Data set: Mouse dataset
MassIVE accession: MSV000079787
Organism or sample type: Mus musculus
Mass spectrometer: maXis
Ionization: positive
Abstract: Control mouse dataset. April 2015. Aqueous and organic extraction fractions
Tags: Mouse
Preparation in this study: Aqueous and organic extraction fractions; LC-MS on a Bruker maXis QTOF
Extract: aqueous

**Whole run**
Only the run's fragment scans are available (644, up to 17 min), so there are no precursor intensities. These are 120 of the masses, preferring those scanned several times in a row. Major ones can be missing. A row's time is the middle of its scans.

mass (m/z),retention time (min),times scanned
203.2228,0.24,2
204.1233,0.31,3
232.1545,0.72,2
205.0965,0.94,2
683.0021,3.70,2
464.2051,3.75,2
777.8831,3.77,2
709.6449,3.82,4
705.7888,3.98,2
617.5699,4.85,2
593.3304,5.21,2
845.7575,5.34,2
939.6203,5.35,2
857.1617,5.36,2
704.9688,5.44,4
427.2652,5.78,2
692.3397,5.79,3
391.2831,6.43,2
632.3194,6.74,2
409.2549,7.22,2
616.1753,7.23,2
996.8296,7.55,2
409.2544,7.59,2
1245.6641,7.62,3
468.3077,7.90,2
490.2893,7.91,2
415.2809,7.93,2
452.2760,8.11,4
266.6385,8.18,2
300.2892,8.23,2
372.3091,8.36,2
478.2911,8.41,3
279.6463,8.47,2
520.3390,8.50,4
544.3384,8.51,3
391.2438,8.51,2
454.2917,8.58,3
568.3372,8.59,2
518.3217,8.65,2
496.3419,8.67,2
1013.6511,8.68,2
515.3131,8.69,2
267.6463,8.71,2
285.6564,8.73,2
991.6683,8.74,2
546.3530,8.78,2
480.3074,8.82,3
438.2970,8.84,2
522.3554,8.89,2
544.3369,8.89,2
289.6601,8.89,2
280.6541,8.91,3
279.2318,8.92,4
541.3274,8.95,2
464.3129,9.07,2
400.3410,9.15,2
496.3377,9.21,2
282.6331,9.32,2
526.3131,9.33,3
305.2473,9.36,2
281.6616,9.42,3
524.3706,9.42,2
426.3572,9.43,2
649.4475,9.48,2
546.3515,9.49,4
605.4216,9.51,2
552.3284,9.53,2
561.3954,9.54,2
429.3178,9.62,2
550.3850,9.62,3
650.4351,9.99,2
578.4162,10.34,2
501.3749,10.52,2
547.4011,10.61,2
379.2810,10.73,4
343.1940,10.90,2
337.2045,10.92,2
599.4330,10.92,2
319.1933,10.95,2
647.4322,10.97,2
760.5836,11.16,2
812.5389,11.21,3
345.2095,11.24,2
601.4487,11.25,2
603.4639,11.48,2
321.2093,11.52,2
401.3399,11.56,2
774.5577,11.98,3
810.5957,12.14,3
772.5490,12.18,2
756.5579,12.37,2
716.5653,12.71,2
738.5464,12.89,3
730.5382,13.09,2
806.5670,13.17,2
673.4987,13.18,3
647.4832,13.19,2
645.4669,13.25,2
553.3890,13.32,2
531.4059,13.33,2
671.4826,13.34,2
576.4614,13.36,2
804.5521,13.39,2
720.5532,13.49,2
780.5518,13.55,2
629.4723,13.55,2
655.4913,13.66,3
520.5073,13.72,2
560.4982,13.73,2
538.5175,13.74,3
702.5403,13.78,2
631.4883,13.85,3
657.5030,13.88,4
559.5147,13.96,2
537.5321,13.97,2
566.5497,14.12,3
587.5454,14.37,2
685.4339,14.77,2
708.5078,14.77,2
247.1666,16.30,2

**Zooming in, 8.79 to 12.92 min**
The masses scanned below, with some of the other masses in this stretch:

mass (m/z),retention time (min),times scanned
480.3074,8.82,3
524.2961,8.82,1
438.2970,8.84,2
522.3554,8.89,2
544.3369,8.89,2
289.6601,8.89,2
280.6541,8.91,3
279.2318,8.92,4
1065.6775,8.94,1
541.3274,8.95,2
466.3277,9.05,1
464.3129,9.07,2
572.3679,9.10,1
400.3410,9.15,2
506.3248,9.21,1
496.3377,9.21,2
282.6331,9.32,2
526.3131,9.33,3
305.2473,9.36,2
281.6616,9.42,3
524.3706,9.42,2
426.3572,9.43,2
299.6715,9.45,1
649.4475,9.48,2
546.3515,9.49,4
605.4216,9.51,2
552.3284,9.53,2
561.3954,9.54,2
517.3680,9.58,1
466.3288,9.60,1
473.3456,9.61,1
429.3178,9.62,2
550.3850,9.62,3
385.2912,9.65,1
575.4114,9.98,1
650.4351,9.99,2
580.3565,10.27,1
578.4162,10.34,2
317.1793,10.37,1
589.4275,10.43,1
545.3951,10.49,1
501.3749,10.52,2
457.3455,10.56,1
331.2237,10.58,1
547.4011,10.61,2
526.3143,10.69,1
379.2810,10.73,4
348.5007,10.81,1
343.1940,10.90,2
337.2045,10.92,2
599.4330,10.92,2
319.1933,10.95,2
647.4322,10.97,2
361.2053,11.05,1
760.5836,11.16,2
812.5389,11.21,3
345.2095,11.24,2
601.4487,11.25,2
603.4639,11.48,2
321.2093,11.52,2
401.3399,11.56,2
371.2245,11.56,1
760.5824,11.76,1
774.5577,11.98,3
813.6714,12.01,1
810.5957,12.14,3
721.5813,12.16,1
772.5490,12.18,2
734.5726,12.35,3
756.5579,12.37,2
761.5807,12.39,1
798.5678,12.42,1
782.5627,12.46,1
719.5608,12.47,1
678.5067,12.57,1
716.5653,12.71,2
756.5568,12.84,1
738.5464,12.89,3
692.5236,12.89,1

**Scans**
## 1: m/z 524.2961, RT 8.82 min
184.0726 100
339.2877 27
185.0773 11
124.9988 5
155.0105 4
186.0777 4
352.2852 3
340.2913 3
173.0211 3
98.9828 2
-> [M+H]+ of LPS 18:1, C24H46NO9P.
Fragment ions:
  124.9988: C2H6O4P+
  155.0105: C3H8O5P+
  184.0726: C5H15NO4P+
  339.2877: C21H39O3+

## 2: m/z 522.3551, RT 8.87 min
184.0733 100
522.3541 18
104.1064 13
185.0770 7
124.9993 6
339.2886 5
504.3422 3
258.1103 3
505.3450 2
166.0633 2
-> Lipid: LPC 18:1 (C26H52NO7P, [M+H]+).
Fragment ions:
  104.1064: C5H14NO+
  124.9993: C2H6O4P+
  184.0733: C5H15NO4P+
  339.2886: C21H39O3+
  522.3541: precursor

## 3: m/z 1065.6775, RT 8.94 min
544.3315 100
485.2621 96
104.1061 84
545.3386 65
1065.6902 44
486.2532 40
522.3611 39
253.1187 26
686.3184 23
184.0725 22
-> Appears at about the same time as scan 2, and together they fit one molecule, C26H52NO7P, as [M+H]+ there and [2M+Na]+ here. The ion is then C52H104N2NaO14P2+.
Fragment ions:
  104.1061: C5H14NO+
  1065.6902: precursor

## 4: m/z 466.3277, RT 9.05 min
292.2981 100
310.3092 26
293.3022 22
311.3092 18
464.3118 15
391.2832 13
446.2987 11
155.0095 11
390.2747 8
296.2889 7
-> Probably LPE O-18:1, C23H48NO6P, as [M+H]+.
Fragment ions:
  155.0095: C3H8O5P+
  292.2981: C20H38N+
  310.3092: C20H40NO+
  390.2747: C20H41NO4P+

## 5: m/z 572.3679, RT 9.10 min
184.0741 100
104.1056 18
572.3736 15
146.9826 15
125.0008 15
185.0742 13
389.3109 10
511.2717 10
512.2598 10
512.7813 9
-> Ion C30H55NO7P+, likely [M+H]+ of C30H54NO7P; structure open. Likely class: Glycerophospholipids.
Fragment ions:
  104.1056: C5H14NO+
  146.9826: C4H4O4P+
  572.3736: precursor

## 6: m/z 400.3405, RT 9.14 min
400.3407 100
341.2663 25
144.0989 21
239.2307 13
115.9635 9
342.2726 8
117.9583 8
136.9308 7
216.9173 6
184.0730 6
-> Tentative composition C23H46NO4+.

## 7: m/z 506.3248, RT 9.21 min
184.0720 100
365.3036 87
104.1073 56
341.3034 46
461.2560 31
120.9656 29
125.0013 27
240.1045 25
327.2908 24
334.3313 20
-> Tentative composition C25H49NO7P+. This scan alone may not settle the call.
Fragment ions:
  104.1073: C5H14NO+
  184.0720: C5H15NO4P+
  327.2908: C23H37N+•
  341.3034: C21H41O3+
  365.3036: C23H41O3+

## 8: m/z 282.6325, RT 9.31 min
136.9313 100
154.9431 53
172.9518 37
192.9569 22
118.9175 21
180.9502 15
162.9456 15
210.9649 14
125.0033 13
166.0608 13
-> Reads as inorganic or metal-containing ion. This scan alone may not settle the call.

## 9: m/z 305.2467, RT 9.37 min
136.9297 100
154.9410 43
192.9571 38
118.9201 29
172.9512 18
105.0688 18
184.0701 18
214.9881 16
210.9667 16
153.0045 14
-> Tentative composition C20H33O2+. Much of the strong signal is not assigned to this ion.

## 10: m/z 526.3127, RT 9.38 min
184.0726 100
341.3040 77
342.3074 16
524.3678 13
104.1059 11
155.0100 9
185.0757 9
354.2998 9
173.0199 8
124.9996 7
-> Tentatively the lipid LPS 18:0 (C24H48NO9P, [M+H]+).
Fragment ions:
  104.1059: C5H14NO+
  124.9996: C2H6O4P+
  155.0100: C3H8O5P+
  173.0199: C3H10O6P+
  184.0726: C5H15NO4P+
  341.3040: C21H41O3+
  354.2998: C21H40NO3+

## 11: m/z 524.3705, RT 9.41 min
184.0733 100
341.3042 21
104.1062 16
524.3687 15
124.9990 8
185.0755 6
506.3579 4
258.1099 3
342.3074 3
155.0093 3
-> Lipid: LPC 18:0 (C26H54NO7P, [M+H]+).
Fragment ions:
  104.1062: C5H14NO+
  124.9990: C2H6O4P+
  184.0733: C5H15NO4P+
  341.3042: C21H41O3+
  524.3687: precursor

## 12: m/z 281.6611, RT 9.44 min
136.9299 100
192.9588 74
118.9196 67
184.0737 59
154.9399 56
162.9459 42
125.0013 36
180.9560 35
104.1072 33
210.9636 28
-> Reads as inorganic or metal-containing ion.

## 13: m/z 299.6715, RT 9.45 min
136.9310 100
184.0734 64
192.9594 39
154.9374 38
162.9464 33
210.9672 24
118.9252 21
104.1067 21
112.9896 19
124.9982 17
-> Reads as inorganic or metal-containing ion. This scan alone may not settle the call.

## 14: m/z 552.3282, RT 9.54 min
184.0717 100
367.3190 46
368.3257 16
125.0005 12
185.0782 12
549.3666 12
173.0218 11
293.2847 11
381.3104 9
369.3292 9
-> Tentatively the lipid LPS 20:1 (C26H50NO9P, [M+H]+).
Fragment ions:
  125.0005: C2H6O4P+
  184.0717: C5H15NO4P+
  293.2847: C20H37O+
  367.3190: C23H43O3+
  381.3104: C20H46O4P+

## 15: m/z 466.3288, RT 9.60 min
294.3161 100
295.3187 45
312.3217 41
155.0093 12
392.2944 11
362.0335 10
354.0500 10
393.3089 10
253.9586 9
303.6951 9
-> Probably LPE O-18:1, C23H48NO6P, as [M+H]+. This scan alone may not settle the call.
Fragment ions:
  155.0093: C3H8O5P+
  294.3161: C20H40N+
  393.3089: C21H46O4P+

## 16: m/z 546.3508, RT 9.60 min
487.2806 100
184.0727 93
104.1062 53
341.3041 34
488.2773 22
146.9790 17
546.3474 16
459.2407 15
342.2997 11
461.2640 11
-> Appears at about the same time as scan 11, and the two masses fit one molecule, C26H54NO7P, as [M+H]+ there and [M+Na]+ here. So this ion is probably C26H54NNaO7P+.
Fragment ions:
  104.1062: C5H14NO+
  341.3041: C21H41O3+
  342.2997: C20H40NO3+
  487.2806: C23H45NaO7P+
  546.3474: precursor

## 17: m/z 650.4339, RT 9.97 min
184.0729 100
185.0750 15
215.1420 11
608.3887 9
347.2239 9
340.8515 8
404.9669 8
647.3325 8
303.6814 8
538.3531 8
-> Probably PC 25:1;O, C33H64NO9P, as [M+H]+. This scan alone may not settle the call.
Fragment ions:
  184.0729: C5H15NO4P+
  215.1420: C15H19O+
  608.3887: C30H59NO9P+

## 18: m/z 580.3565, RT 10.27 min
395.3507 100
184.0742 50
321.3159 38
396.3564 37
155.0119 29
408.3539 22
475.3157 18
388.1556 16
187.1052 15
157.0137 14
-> The ion is C28H55NO9P+. This scan alone may not settle the call.

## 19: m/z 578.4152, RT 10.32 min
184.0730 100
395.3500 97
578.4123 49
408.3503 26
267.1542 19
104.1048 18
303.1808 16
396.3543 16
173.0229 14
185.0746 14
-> Tentatively the lipid LPC 22:1 (C30H60NO7P, [M+H]+).

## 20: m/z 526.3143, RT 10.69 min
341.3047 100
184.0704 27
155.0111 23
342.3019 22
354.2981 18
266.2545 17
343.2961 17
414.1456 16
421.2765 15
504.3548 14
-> Tentatively the lipid LPS 18:0 (C24H48NO9P, [M+H]+).
Fragment ions:
  341.3047: C21H41O3+
  354.2981: C21H40NO3+

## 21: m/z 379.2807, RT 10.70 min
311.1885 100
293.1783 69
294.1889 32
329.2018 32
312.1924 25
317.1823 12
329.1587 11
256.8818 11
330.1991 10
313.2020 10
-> Tentative composition C23H39O4+. This scan alone may not settle the call. Much of the strong signal is not assigned to this ion.

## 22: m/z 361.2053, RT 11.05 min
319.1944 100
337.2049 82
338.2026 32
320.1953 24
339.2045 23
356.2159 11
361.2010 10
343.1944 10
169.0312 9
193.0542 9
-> Neutral losses: C2H2O to 319.1944.

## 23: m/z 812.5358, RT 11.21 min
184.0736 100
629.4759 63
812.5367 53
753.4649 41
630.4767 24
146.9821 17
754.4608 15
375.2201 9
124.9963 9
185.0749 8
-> Tentative composition C42H80NNaO10P+.
Fragment ions:
  146.9821: C2H5NaO4P+
  753.4649: C39H71NaO10P+
  754.4608: C38H70NNaO10P+
  812.5367: precursor

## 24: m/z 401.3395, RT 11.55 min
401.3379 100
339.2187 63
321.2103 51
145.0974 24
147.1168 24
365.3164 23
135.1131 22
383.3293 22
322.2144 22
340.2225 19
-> Tentative composition C27H45O2+. Much of the strong signal is not assigned to this ion.

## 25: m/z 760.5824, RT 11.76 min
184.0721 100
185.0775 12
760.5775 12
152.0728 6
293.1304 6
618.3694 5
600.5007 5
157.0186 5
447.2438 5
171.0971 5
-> [M+H]+ of PC 34:1, C42H82NO8P.
Fragment ions:
  184.0721: C5H15NO4P+
  760.5775: precursor

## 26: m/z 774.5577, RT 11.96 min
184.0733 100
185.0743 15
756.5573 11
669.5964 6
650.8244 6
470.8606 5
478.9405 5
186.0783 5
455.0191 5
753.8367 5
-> Ion C42H81NO9P+, likely [M+H]+ of C42H80NO9P; structure open. This scan alone may not settle the call.
Fragment ions:
  184.0733: C5H15NO4P+
  669.5964: C41H81O6+

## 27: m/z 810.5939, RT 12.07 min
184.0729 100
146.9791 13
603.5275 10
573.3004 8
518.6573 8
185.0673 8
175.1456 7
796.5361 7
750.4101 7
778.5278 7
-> Probably PC 38:4, C46H84NO8P, as [M+H]+.
Fragment ions:
  184.0729: C5H15NO4P+

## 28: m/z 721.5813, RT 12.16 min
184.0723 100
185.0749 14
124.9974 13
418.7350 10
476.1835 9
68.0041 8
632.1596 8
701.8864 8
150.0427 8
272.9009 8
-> Tentatively the lipid PC O-31:1 (C39H78NO7P, [M+NH4]+).
Fragment ions:
  124.9974: C4HN2O3+
  184.0723: C5H15NO4P+

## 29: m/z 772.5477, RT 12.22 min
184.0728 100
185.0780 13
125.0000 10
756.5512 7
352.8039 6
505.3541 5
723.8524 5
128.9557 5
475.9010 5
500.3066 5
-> Probably PC 34:3;O, C42H78NO9P, as [M+H]+.
Fragment ions:
  125.0000: C2H6O4P+
  184.0728: C5H15NO4P+

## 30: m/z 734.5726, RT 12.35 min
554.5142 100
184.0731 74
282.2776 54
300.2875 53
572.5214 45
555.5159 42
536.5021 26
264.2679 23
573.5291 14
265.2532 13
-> [M+H]+ of C40H79NO10. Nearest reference: HexCer 34:0;O4; the fit is partial.
Fragment ions:
  264.2679: C18H34N+
  265.2532: C18H33O+
  282.2776: C18H36NO+
  300.2875: C18H38NO2+
  536.5021: C34H66NO3+
  554.5142: C34H68NO4+
  572.5214: C34H70NO5+

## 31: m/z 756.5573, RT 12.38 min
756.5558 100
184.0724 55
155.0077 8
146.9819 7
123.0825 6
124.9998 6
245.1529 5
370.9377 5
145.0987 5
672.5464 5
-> Comes out with scan 30, and together they fit one molecule, C40H79NO10, as [M+H]+ there and [M+Na]+ here. From this scan alone: Tentatively the lipid PC 34:3 (C42H78NO8P, [M+H]+). This scan alone may not settle the call.
Fragment ions:
  124.9998: C2H6O4P+
  184.0724: C5H15NO4P+
  245.1529: C16H21O2+
  756.5558: precursor

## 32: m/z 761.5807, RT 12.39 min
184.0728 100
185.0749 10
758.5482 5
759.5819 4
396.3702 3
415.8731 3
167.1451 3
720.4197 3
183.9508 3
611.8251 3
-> Ion C41H82N2O8P+, likely [M+NH4]+ of C41H78NO8P; structure open.
Fragment ions:
  184.0728: C5H15NO4P+

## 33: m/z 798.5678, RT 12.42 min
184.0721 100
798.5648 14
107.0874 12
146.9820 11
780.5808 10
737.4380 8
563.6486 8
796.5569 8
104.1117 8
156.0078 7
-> Tentative composition C44H81NO9P+. This scan alone may not settle the call.
Fragment ions:
  184.0721: C5H15NO4P+
  798.5648: precursor

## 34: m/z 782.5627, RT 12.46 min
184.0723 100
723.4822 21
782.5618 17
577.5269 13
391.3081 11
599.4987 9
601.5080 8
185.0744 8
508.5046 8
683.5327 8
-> Tentative composition C44H81NO8P+. Likely class: Glycerophospholipids.
Fragment ions:
  184.0723: C5H15NO4P+
  508.5046: C33H66NO2+
  577.5269: C34H74O4P+
  599.4987: C39H67O4+
  683.5327: C40H76O6P+
  782.5618: precursor

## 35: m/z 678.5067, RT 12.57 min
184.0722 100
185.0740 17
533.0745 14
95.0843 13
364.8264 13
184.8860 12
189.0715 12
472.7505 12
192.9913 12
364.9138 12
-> PC 28:0, C36H72NO8P, [M+H]+; phosphatidylcholine by its class-specific fragments.
Fragment ions:
  95.0843: C7H11+
  184.0722: C5H15NO4P+

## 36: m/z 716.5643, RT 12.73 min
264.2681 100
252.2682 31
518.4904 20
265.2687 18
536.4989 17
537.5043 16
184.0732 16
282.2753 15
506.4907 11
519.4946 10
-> Ion C40H78NO9+, likely [M+H]+ of C40H77NO9; structure open.
Fragment ions:
  252.2682: C17H34N+
  264.2681: C18H34N+
  506.4907: C33H64NO2+
  518.4904: C34H64NO2+
  536.4989: C34H66NO3+
  537.5043: C38H65O+

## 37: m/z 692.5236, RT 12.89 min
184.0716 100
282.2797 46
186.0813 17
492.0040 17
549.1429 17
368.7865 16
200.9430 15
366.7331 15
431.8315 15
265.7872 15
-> [M+H]+ of PC 29:0, C37H74NO8P (rule-based lipid annotation). Only the total of carbons and double bonds is known.
Fragment ions:
  184.0716: C5H15NO4P+
  282.2797: C18H36NO+

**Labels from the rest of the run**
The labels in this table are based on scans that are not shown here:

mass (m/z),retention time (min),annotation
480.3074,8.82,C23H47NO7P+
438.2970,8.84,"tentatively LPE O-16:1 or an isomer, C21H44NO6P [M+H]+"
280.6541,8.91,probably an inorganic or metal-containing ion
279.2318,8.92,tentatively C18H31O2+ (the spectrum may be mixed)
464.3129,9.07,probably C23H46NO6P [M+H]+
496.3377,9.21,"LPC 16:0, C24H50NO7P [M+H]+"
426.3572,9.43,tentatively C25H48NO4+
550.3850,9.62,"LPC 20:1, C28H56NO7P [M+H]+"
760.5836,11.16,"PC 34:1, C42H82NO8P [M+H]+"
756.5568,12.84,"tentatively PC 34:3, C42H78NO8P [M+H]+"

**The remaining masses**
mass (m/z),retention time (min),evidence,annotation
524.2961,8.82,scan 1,"LPS 18:1, C24H46NO9P [M+H]+"
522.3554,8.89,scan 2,"LPC 18:1, C26H52NO7P [M+H]+"
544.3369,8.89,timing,probably [M+Na]+ of the molecule that gives 522.3554 (LPC 18:1)
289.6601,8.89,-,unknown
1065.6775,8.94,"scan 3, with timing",probably [2M+Na]+ of the molecule that gives 522.3554 (LPC 18:1)
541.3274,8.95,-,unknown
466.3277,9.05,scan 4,"likely LPE O-18:1, C23H48NO6P [M+H]+"
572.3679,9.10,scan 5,probably C30H54NO7P [M+H]+
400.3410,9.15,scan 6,tentatively C23H46NO4+
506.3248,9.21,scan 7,tentatively C25H49NO7P+
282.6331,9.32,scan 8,probably an inorganic or metal-containing ion
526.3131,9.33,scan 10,"tentatively LPS 18:0, C24H48NO9P [M+H]+"
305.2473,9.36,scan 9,tentatively C20H33O2+ (the spectrum may be mixed)
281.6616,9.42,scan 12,probably an inorganic or metal-containing ion
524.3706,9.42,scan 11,"LPC 18:0, C26H54NO7P [M+H]+"
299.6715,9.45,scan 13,probably an inorganic or metal-containing ion
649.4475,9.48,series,"likely a PEG-type polymer or detergent, one of a series 44.026 Da apart in neutral mass"
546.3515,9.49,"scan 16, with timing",probably [M+Na]+ of the molecule that gives 524.3706 (LPC 18:0)
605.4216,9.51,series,"likely a PEG-type polymer or detergent, one of a series 44.026 Da apart in neutral mass"
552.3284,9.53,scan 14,"tentatively LPS 20:1, C26H50NO9P [M+H]+"
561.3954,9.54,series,"likely a PEG-type polymer or detergent, one of a series 44.026 Da apart in neutral mass"
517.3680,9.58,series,"likely a PEG-type polymer or detergent, one of a series 44.026 Da apart in neutral mass"
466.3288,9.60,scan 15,"likely LPE O-18:1, C23H48NO6P [M+H]+"
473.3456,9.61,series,"likely a PEG-type polymer or detergent, one of a series 44.026 Da apart in neutral mass"
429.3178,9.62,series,"likely a PEG-type polymer or detergent, one of a series 44.026 Da apart in neutral mass"
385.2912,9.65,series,"likely a PEG-type polymer or detergent, one of a series 44.026 Da apart in neutral mass"
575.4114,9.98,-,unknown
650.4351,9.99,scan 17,"likely PC 25:1;O, C33H64NO9P [M+H]+"
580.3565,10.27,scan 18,probably C28H55NO9P+
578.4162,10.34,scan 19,"tentatively LPC 22:1, C30H60NO7P [M+H]+"
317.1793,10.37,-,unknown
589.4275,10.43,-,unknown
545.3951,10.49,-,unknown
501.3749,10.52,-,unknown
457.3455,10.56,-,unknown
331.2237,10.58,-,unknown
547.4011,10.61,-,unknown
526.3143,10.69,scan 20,"tentatively LPS 18:0, C24H48NO9P [M+H]+"
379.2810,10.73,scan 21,tentatively C23H39O4+ (the spectrum may be mixed)
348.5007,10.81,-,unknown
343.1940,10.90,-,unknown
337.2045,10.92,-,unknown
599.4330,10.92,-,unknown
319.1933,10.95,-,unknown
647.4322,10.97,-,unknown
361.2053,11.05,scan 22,unknown
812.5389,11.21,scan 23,tentatively C42H80NNaO10P+
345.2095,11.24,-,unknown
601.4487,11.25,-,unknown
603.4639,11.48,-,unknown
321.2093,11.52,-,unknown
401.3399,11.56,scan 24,tentatively C27H45O2+ (the spectrum may be mixed)
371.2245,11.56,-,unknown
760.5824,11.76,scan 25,"PC 34:1, C42H82NO8P [M+H]+"
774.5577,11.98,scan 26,probably C42H80NO9P [M+H]+
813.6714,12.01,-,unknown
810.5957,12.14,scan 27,"likely PC 38:4, C46H84NO8P [M+H]+"
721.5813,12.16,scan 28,"tentatively PC O-31:1, C39H78NO7P [M+NH4]+"
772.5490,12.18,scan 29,"likely PC 34:3;O, C42H78NO9P [M+H]+"
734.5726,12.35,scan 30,"tentatively HexCer 34:0;O4 or an isomer, C40H79NO10 [M+H]+"
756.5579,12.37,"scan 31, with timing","tentatively PC 34:3, C42H78NO8P [M+H]+, though it may just be [M+Na]+ of the molecule that gives 734.5726 (tentatively HexCer 34:0;O4 or an isomer)"
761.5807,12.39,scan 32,probably C41H78NO8P [M+NH4]+
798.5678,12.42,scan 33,tentatively C44H81NO9P+
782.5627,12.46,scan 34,tentatively C44H81NO8P+
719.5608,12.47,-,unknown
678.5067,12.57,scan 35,"PC 28:0, C36H72NO8P [M+H]+"
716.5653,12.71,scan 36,probably C40H77NO9 [M+H]+
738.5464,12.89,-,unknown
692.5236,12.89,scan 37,"PC 29:0, C37H74NO8P [M+H]+"

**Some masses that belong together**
- At 8.89 min, 3 masses probably come from one molecule, LPC 18:1 (C26H52NO7P): 522.3554 [M+H]+, 544.3369 [M+Na]+ and 1065.6775 [2M+Na]+.
- At 9.42 min, 2 masses probably come from one molecule, LPC 18:0 (C26H54NO7P): 524.3706 [M+H]+ and 546.3515 [M+Na]+.